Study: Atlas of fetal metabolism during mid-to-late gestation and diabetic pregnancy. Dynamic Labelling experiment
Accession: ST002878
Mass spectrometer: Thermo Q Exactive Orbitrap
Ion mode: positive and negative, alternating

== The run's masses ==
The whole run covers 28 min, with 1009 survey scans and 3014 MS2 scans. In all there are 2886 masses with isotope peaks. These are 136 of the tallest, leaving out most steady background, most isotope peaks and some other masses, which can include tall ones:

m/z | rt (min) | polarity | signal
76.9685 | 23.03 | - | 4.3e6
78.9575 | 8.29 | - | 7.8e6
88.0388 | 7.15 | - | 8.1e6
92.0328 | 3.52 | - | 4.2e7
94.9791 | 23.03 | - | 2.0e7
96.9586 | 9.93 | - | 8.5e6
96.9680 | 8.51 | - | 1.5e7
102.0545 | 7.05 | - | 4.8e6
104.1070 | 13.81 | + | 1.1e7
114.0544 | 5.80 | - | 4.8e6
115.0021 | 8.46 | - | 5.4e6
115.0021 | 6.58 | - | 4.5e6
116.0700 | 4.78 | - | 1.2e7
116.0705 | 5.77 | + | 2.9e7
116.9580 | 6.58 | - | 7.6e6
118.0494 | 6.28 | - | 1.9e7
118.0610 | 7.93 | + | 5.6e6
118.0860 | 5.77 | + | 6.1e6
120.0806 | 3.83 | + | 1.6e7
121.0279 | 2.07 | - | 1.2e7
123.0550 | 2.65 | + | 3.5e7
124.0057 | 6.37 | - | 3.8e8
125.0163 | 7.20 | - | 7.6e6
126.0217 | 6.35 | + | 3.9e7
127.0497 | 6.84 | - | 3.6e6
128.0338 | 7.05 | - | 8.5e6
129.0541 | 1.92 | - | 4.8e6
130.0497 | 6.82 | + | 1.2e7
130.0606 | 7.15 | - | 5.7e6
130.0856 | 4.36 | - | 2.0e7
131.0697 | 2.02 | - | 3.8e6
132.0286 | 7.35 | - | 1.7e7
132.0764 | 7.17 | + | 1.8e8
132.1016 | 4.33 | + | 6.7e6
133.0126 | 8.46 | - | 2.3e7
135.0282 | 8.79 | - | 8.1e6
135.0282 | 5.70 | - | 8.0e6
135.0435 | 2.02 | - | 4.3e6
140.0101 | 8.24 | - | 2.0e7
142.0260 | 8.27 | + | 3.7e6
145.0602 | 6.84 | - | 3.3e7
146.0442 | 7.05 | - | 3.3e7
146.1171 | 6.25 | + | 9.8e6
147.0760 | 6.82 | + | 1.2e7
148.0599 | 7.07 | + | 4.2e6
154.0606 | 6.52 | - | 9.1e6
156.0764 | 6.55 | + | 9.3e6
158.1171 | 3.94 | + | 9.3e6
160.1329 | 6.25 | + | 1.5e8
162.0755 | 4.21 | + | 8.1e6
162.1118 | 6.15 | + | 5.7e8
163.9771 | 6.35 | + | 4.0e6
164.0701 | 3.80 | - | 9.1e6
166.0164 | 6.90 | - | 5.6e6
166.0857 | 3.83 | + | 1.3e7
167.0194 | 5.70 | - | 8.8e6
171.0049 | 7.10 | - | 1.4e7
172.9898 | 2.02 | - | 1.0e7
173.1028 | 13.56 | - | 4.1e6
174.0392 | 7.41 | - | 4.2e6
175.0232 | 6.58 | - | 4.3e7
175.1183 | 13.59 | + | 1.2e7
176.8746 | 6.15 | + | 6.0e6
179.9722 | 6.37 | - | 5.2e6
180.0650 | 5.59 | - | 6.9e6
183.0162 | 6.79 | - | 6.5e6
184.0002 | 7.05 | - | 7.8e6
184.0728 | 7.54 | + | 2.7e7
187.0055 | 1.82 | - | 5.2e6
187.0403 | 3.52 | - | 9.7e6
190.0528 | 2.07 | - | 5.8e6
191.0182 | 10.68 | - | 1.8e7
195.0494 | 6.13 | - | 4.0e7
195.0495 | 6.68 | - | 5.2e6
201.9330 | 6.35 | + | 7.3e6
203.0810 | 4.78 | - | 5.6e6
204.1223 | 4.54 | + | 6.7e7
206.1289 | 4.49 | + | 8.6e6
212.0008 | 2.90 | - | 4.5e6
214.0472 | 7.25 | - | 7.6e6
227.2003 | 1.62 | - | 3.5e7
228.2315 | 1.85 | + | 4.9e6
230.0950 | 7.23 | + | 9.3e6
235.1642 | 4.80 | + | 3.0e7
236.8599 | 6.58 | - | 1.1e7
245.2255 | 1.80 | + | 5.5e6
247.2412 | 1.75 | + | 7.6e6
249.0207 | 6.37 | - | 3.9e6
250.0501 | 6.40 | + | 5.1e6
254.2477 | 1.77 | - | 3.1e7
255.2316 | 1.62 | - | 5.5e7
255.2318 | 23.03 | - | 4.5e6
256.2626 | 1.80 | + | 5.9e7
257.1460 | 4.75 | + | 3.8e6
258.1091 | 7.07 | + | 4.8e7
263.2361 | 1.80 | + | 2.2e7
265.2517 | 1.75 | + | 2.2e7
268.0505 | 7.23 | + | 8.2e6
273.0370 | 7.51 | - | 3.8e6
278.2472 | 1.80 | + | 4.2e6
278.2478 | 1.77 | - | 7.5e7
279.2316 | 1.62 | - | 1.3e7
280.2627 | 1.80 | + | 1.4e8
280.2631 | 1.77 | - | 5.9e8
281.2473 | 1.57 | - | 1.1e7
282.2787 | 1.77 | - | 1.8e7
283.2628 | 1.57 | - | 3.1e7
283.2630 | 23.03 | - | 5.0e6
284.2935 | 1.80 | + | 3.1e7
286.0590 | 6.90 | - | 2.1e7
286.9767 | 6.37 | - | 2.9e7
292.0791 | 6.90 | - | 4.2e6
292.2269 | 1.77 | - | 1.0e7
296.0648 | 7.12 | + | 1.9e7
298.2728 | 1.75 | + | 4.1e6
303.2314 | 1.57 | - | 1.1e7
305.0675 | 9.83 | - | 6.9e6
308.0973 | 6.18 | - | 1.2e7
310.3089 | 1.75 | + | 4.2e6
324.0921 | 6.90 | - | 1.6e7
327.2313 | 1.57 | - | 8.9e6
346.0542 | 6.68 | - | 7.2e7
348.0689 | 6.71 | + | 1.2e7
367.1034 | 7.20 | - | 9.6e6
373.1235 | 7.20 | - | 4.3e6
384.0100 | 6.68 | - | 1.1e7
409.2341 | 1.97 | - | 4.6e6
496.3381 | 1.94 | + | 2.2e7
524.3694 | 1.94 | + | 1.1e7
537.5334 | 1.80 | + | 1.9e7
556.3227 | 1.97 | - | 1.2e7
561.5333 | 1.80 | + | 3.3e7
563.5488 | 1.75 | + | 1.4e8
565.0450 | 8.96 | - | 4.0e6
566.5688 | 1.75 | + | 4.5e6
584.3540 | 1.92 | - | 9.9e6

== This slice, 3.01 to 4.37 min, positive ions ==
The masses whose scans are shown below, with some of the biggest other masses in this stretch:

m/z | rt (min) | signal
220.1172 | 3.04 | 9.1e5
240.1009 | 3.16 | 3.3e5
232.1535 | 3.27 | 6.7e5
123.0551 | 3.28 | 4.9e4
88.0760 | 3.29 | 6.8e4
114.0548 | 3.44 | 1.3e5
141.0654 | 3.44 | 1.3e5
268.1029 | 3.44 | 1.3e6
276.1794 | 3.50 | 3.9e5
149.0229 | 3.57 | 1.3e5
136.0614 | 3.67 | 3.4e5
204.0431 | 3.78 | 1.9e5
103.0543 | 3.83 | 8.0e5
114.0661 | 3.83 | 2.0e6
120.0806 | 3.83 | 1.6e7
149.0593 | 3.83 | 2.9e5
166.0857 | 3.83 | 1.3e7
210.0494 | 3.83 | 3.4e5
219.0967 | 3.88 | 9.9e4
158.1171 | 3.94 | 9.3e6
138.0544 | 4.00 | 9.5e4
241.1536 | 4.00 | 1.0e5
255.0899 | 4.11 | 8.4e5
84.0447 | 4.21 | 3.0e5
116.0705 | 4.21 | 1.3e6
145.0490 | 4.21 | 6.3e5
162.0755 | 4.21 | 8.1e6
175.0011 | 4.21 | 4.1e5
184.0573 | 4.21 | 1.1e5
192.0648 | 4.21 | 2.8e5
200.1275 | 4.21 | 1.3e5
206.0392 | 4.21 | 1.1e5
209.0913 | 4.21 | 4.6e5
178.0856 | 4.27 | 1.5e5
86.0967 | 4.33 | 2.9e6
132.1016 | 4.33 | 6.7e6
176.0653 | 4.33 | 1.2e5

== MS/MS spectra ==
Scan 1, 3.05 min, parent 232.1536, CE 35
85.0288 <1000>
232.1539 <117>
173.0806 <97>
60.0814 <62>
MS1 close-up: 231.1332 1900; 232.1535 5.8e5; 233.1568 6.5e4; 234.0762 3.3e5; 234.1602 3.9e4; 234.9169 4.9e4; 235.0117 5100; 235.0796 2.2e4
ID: CAR 4:0, C11H22NO4, [M]+ (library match). Class: acylcarnitine.
Peaks: m/z 232.1539 precursor | m/z 173.0806 C8H13O4+ (C3H9N lost) | m/z 85.0288 C4H5O2+ (C7H17NO2 lost) | m/z 60.0814 C3H10N+ (C8H12O4 lost)

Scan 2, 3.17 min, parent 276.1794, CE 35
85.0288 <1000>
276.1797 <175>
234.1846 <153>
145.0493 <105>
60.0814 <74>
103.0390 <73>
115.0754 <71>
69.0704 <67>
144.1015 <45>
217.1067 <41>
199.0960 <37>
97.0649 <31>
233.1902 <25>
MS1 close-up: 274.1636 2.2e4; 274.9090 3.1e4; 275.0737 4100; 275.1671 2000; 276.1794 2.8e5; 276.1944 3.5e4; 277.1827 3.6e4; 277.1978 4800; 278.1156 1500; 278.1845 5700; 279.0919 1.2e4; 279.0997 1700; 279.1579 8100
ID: acylcarnitine; CAR 6:0;O; C13H25NO5; [M+H]+.
Peaks: m/z 276.1797 precursor | m/z 217.1067 C10H17O5+ (C3H9N lost) | m/z 145.0493 C6H9O4+ (C7H17NO lost) | m/z 144.1015 C7H14NO2+ (C6H12O3 lost) | m/z 115.0754 C6H11O2+ (C7H15NO3 lost) | m/z 103.0390 C4H7O3+ (C9H19NO2 lost) | m/z 85.0288 C4H5O2+ (C9H21NO3 lost) | m/z 69.0704 C5H9+ | m/z 60.0814 C3H10N+

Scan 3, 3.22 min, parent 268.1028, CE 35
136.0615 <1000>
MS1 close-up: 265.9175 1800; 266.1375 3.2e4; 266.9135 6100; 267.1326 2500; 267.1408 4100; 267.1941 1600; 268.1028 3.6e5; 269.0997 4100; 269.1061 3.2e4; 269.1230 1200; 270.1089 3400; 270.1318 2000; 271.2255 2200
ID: Likely Adenosine, Nc1ncnc2c1ncn2C1OC(CO)C(O)C1O (C10H13N5O4, [M+H]+). Estimated probability 0.81.
Candidates for C10H13N5O4 [M+H]+, with the chance of each: Adenosine, Nc1ncnc2c1ncn2C1OC(CO)C(O)C1O: 0.81 | not listed: 0.19
Peaks: m/z 136.0615 C5H6N5+ protonated adenine

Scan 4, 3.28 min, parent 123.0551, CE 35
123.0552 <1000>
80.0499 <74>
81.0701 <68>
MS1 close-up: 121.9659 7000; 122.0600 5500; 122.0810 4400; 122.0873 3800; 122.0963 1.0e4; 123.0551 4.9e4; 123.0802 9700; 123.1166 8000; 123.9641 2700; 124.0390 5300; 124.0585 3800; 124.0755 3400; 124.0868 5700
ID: Tentatively Nicotinamide, NC(=O)c1cccnc1 or a related isomer (C6H6N2O, [M+H]+). Estimated probability 0.62. Likely class: Pyridines and derivatives.
Candidates for C6H6N2O [M+H]+, with the chance of each: Nicotinamide, NC(=O)c1cccnc1: 0.37 | not listed: 0.63
Peaks: m/z 123.0552 precursor | m/z 80.0499 C5H6N+ (HNCO lost)

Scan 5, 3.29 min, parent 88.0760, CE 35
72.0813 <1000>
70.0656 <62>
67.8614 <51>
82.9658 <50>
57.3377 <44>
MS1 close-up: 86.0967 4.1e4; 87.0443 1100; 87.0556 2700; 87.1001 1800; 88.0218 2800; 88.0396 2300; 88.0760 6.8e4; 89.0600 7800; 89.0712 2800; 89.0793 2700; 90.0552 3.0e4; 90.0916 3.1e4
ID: Composition C4H10NO+; not identified further.

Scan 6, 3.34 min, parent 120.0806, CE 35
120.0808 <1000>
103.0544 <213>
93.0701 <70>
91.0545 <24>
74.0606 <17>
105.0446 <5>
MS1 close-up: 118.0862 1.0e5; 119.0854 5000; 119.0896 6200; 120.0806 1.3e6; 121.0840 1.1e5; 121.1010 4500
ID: Composition C8H10N+; not identified further. Estimated probability 1.00.
Peaks: m/z 120.0808 precursor | m/z 103.0544 C8H7+ (NH3 lost) | m/z 93.0701 C7H9+ (HCN lost) | m/z 91.0545 C7H7+ (CH3N lost)

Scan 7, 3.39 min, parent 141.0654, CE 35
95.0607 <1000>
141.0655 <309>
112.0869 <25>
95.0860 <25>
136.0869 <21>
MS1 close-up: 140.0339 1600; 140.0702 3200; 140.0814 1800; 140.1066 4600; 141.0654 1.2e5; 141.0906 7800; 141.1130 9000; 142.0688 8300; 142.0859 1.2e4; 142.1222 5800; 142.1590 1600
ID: Likely formula C6H8N2O2 ([M+H]+, ion C6H9N2O2+). Estimated probability 0.99.
Candidates for C6H8N2O2 [M+H]+, with the chance of each: Methylimidazoleacetic acid, Cn1cnc(CC(=O)O)c1: 0.26 | not listed: 0.74
Peaks: m/z 141.0655 precursor | m/z 95.0607 C5H7N2+ (CH2O2 lost)

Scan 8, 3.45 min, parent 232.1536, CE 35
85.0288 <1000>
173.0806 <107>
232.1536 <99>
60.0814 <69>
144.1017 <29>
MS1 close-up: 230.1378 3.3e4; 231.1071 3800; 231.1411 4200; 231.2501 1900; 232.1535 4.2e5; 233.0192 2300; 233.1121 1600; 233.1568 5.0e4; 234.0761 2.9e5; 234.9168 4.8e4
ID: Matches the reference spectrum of CAR 4:0: C11H22NO4, ion [M]+. Belongs to acylcarnitine.
Peaks: m/z 232.1536 precursor | m/z 173.0806 C8H13O4+ (C3H9N lost) | m/z 144.1017 C7H14NO2+ (C4H8O2 lost) | m/z 85.0288 C4H5O2+ (C7H17NO2 lost) | m/z 60.0814 C3H10N+ (C8H12O4 lost)

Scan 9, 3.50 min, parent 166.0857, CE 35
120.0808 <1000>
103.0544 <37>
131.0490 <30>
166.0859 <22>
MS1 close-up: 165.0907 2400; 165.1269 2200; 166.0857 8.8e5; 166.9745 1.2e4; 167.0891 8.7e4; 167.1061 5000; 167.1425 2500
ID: C9H11NO2, seen as [M+H]+; assigned to Phenylalanine, NC(Cc1ccccc1)C(=O)O. Estimated probability 0.94. Likely class: Carboxylic acids and derivatives.
Candidates for C9H11NO2 [M+H]+, with the chance of each: Phenylalanine, NC(Cc1ccccc1)C(=O)O: 0.94 | not listed: 0.06
Peaks: m/z 166.0859 precursor | m/z 120.0808 C8H10N+ phenylalanine immonium

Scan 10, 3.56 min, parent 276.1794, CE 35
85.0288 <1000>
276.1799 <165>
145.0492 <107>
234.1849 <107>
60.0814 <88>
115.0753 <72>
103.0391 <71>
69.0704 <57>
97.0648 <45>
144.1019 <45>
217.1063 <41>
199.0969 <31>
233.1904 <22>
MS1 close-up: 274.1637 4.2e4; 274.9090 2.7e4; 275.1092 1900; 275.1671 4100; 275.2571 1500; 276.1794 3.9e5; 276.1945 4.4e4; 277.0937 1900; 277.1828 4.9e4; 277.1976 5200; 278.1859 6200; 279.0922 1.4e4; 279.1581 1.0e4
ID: [M+H]+ of CAR 6:0;O, C13H25NO5 (rule-based lipid annotation).
Peaks: m/z 276.1799 precursor | m/z 217.1063 C10H17O5+ (C3H9N lost) | m/z 145.0492 C6H9O4+ (C7H17NO lost) | m/z 144.1019 C7H14NO2+ (C6H12O3 lost) | m/z 115.0753 C6H11O2+ (C7H15NO3 lost) | m/z 103.0391 C4H7O3+ (C9H19NO2 lost) | m/z 97.0648 C6H9O+ (C7H17NO4 lost) | m/z 85.0288 C4H5O2+ (C9H21NO3 lost) | m/z 69.0704 C5H9+ | m/z 60.0814 C3H10N+

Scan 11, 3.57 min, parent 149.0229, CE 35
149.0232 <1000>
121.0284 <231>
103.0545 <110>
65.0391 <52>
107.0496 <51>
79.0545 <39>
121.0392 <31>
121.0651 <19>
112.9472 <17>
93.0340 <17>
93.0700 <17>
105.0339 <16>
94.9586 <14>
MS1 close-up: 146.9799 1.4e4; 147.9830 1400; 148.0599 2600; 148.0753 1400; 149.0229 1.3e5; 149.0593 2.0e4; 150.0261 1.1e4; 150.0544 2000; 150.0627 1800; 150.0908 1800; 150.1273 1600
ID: Composition C8H5O3+; not identified further. Estimated probability 1.00.
Peaks: m/z 149.0232 precursor | m/z 121.0284 C7H5O2+ (CO lost) | m/z 105.0339 C7H5O+ (CO2 lost) | m/z 93.0340 C6H5O+ (C2O2 lost) | m/z 65.0391 C5H5+ (C3O3 lost)

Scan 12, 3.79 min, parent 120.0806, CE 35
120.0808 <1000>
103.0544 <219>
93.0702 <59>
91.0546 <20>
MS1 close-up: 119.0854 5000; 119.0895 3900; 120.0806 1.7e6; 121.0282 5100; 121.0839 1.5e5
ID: This mass peaks at the same time as that of scan 9, which has this ion among its fragments, so it may be a piece formed before the scan. Without that clue: Composition C8H10N+; not identified further. Estimated probability 1.00.
Peaks: m/z 120.0808 precursor | m/z 103.0544 C8H7+ (NH3 lost) | m/z 93.0702 C7H9+ (HCN lost) | m/z 91.0546 C7H7+ (CH3N lost)

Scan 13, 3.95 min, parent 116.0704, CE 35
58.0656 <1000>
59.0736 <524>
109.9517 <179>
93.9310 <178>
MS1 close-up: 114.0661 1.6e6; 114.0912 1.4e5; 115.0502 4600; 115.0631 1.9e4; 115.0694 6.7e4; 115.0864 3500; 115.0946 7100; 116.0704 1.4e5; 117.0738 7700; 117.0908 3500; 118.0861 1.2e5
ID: Composition C5H10NO2+; not identified further. May be an in-source fragment. Estimated probability 0.90.
Peaks: m/z 58.0656 C3H8N+ (C2H2O2 lost)

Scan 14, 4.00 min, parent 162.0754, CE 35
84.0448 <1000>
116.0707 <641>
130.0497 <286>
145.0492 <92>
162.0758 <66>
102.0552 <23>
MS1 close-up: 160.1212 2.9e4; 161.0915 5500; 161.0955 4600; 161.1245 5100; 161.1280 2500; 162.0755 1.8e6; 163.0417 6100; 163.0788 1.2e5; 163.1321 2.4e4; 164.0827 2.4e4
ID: [M+H]+, C6H11NO4, COC(=O)CCC(N)C(=O)O, Glutamic acid gamma methyl ester [level 2] Regioisomers cannot be ruled out by MS2.
Peaks: m/z 162.0758 precursor | m/z 145.0492 C6H9O4+ (NH3 lost) | m/z 130.0497 C5H8NO3+ (CH4O lost) | m/z 116.0707 C5H10NO2+ (CH2O2 lost) | m/z 102.0552 C4H8NO2+ from *CCC(N)C(=O)O | m/z 84.0448 C4H6NO+ (C2H6O3 lost)

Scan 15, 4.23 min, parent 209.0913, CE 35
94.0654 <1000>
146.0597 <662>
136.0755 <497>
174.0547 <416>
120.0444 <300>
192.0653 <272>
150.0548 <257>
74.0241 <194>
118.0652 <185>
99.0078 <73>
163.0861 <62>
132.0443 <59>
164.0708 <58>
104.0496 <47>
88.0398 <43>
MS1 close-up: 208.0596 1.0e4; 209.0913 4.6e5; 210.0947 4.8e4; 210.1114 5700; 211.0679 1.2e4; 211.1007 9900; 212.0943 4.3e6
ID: C10H12N2O3, seen as [M+H]+. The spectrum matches Kynurenine, O=C(O)C(N)CC(=O)c1ccccc1N (MSI level 2). Stereochemistry is not determined. Belongs to Organic oxygen compounds > Organooxygen compounds.
Peaks: m/z 192.0653 C10H10NO3+ (NH3 lost) | m/z 174.0547 C10H8NO2+ (H2O + NH3 lost) | m/z 164.0708 C9H10NO2+ (CH3NO lost) | m/z 163.0861 C9H11N2O+ (CH2O2 lost) | m/z 150.0548 C8H8NO2+ (C2H5NO lost) | m/z 146.0597 C9H8NO+ (CH5NO2 lost) | m/z 136.0755 C8H10NO+ from *CC(=O)c1ccccc1N | m/z 132.0443 C8H6NO+ (C2H7NO2 lost) | m/z 120.0444 C7H6NO+ from *C(=O)c1ccccc1N | m/z 118.0652 C8H8N+ (C2H5NO3 lost) | m/z 104.0496 C7H6N+ (C3H7NO3 lost) | m/z 99.0078 C4H3O3+ (C6H10N2 lost) | m/z 94.0654 C6H8N+ from *c1ccccc1N | m/z 88.0398 C3H6NO2+ (C7H7NO lost) | m/z 74.0241 C2H4NO2+ (C8H9NO lost)

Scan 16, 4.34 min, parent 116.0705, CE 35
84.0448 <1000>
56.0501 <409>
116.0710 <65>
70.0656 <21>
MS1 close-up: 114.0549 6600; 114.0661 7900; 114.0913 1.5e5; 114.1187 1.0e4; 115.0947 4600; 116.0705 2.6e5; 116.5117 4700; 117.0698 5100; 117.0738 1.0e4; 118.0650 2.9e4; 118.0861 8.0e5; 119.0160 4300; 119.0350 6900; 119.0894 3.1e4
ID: This mass peaks at the same time as that of scan 14, whose fragments include this mass, so it may be a piece formed before the scan. Without that clue: Composition C5H10NO2+; not identified further. Estimated probability 0.98.
Peaks: m/z 116.0710 precursor | m/z 84.0448 C4H6NO+ (CH4O lost) | m/z 56.0501 C3H6N+ (C2H4O2 lost)

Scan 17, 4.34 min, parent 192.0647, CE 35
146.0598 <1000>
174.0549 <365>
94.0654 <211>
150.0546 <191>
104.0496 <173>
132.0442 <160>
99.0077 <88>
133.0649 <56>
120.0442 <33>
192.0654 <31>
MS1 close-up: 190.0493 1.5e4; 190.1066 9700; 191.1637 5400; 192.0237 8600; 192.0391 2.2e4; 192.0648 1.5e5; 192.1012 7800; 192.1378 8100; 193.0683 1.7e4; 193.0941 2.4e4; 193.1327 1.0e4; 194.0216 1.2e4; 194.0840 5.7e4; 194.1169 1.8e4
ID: Comes out with scan 15, and the two masses fit one molecule, C10H12N2O3, as [M+H]+ there and [M+H-NH3]+ here. The ion is then C10H10NO3+.
Peaks: m/z 192.0654 precursor | m/z 174.0549 C10H8NO2+ (H2O lost) | m/z 150.0546 C8H8NO2+ (C2H2O lost) | m/z 146.0598 C9H8NO+ (CH2O2 lost) | m/z 133.0649 C9H9O+ (CHNO2 lost) | m/z 132.0442 C8H6NO+ (C2H4O2 lost) | m/z 104.0496 C7H6N+ (C3H4O3 lost) | m/z 99.0077 C4H3O3+ (C6H7N lost) | m/z 94.0654 C6H8N+ (C4H2O3 lost)

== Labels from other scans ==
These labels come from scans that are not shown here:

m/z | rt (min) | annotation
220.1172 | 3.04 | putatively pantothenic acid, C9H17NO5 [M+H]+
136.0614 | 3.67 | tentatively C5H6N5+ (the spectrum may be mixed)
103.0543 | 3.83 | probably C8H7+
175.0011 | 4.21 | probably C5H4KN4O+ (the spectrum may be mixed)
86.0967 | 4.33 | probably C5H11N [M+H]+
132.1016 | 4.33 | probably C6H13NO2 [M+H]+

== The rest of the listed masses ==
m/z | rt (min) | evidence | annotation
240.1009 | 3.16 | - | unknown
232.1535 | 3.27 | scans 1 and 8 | putatively CAR 4:0, C11H22NO4 [M]+
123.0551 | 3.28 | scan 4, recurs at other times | tentatively Nicotinamide or an isomer, C6H6N2O [M+H]+ (perhaps background, or a peak's tail)
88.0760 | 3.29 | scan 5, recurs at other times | probably C4H10NO+ (perhaps background, or a peak's tail)
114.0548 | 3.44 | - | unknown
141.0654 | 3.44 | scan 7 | probably C6H8N2O2 [M+H]+
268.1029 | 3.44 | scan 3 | likely Adenosine, C10H13N5O4 [M+H]+
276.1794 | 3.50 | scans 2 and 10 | CAR 6:0;O, C13H25NO5 [M+H]+
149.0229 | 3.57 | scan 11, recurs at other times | C8H5O3+ (perhaps background, or a peak's tail)
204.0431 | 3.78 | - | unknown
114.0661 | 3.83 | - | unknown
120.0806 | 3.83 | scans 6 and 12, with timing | C8H10N+, probably an in-source fragment of the molecule that gives 166.0857 (Phenylalanine)
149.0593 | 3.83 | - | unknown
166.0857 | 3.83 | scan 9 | Phenylalanine, C9H11NO2 [M+H]+
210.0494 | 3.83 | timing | probably [M+2Na-H]+ of the molecule that gives 166.0857 (Phenylalanine)
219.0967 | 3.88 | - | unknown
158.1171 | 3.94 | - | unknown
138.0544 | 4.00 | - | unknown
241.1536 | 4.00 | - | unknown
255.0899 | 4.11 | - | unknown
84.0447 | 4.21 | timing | probably an in-source fragment of the molecule that gives 162.0755 (putatively Glutamic acid gamma methyl ester)
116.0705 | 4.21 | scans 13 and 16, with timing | C5H10NO2+, probably an in-source fragment of the molecule that gives 162.0755 (putatively Glutamic acid gamma methyl ester)
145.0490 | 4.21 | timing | probably [M+H-NH3]+ of the molecule that gives 162.0755 (putatively Glutamic acid gamma methyl ester)
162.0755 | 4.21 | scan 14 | putatively Glutamic acid gamma methyl ester, C6H11NO4 [M+H]+
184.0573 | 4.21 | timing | probably [M+Na]+ of the molecule that gives 162.0755 (putatively Glutamic acid gamma methyl ester)
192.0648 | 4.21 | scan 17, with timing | probably [M+H-NH3]+ of the molecule that gives 209.0913 (putatively Kynurenine)
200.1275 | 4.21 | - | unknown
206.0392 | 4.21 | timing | probably [M+2Na-H]+ of the molecule that gives 162.0755 (putatively Glutamic acid gamma methyl ester)
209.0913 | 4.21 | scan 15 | putatively Kynurenine, C10H12N2O3 [M+H]+
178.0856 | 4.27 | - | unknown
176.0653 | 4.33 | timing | probably [M+2Na-H]+ of the molecule that gives 132.1016 (C6H13NO2)

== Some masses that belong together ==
- At 3.83 min, 3 masses probably come from one molecule, Phenylalanine (C9H11NO2): 166.0857 [M+H]+, 210.0494 [M+2Na-H]+ and 120.0806 fragment.
- At 4.21 min, 6 masses probably come from one molecule, putatively Glutamic acid gamma methyl ester (C6H11NO4): 162.0755 [M+H]+, 184.0573 [M+Na]+, 206.0392 [M+2Na-H]+, 145.0490 [M+H-NH3]+, 84.0447 fragment and 116.0705 fragment.
- At 4.21 min, 2 masses probably come from one molecule, putatively Kynurenine (C10H12N2O3): 209.0913 [M+H]+ and 192.0648 [M+H-NH3]+.
- At 4.33 min, 2 masses probably come from one molecule, C6H13NO2: 132.1016 [M+H]+ and 176.0653 [M+2Na-H]+.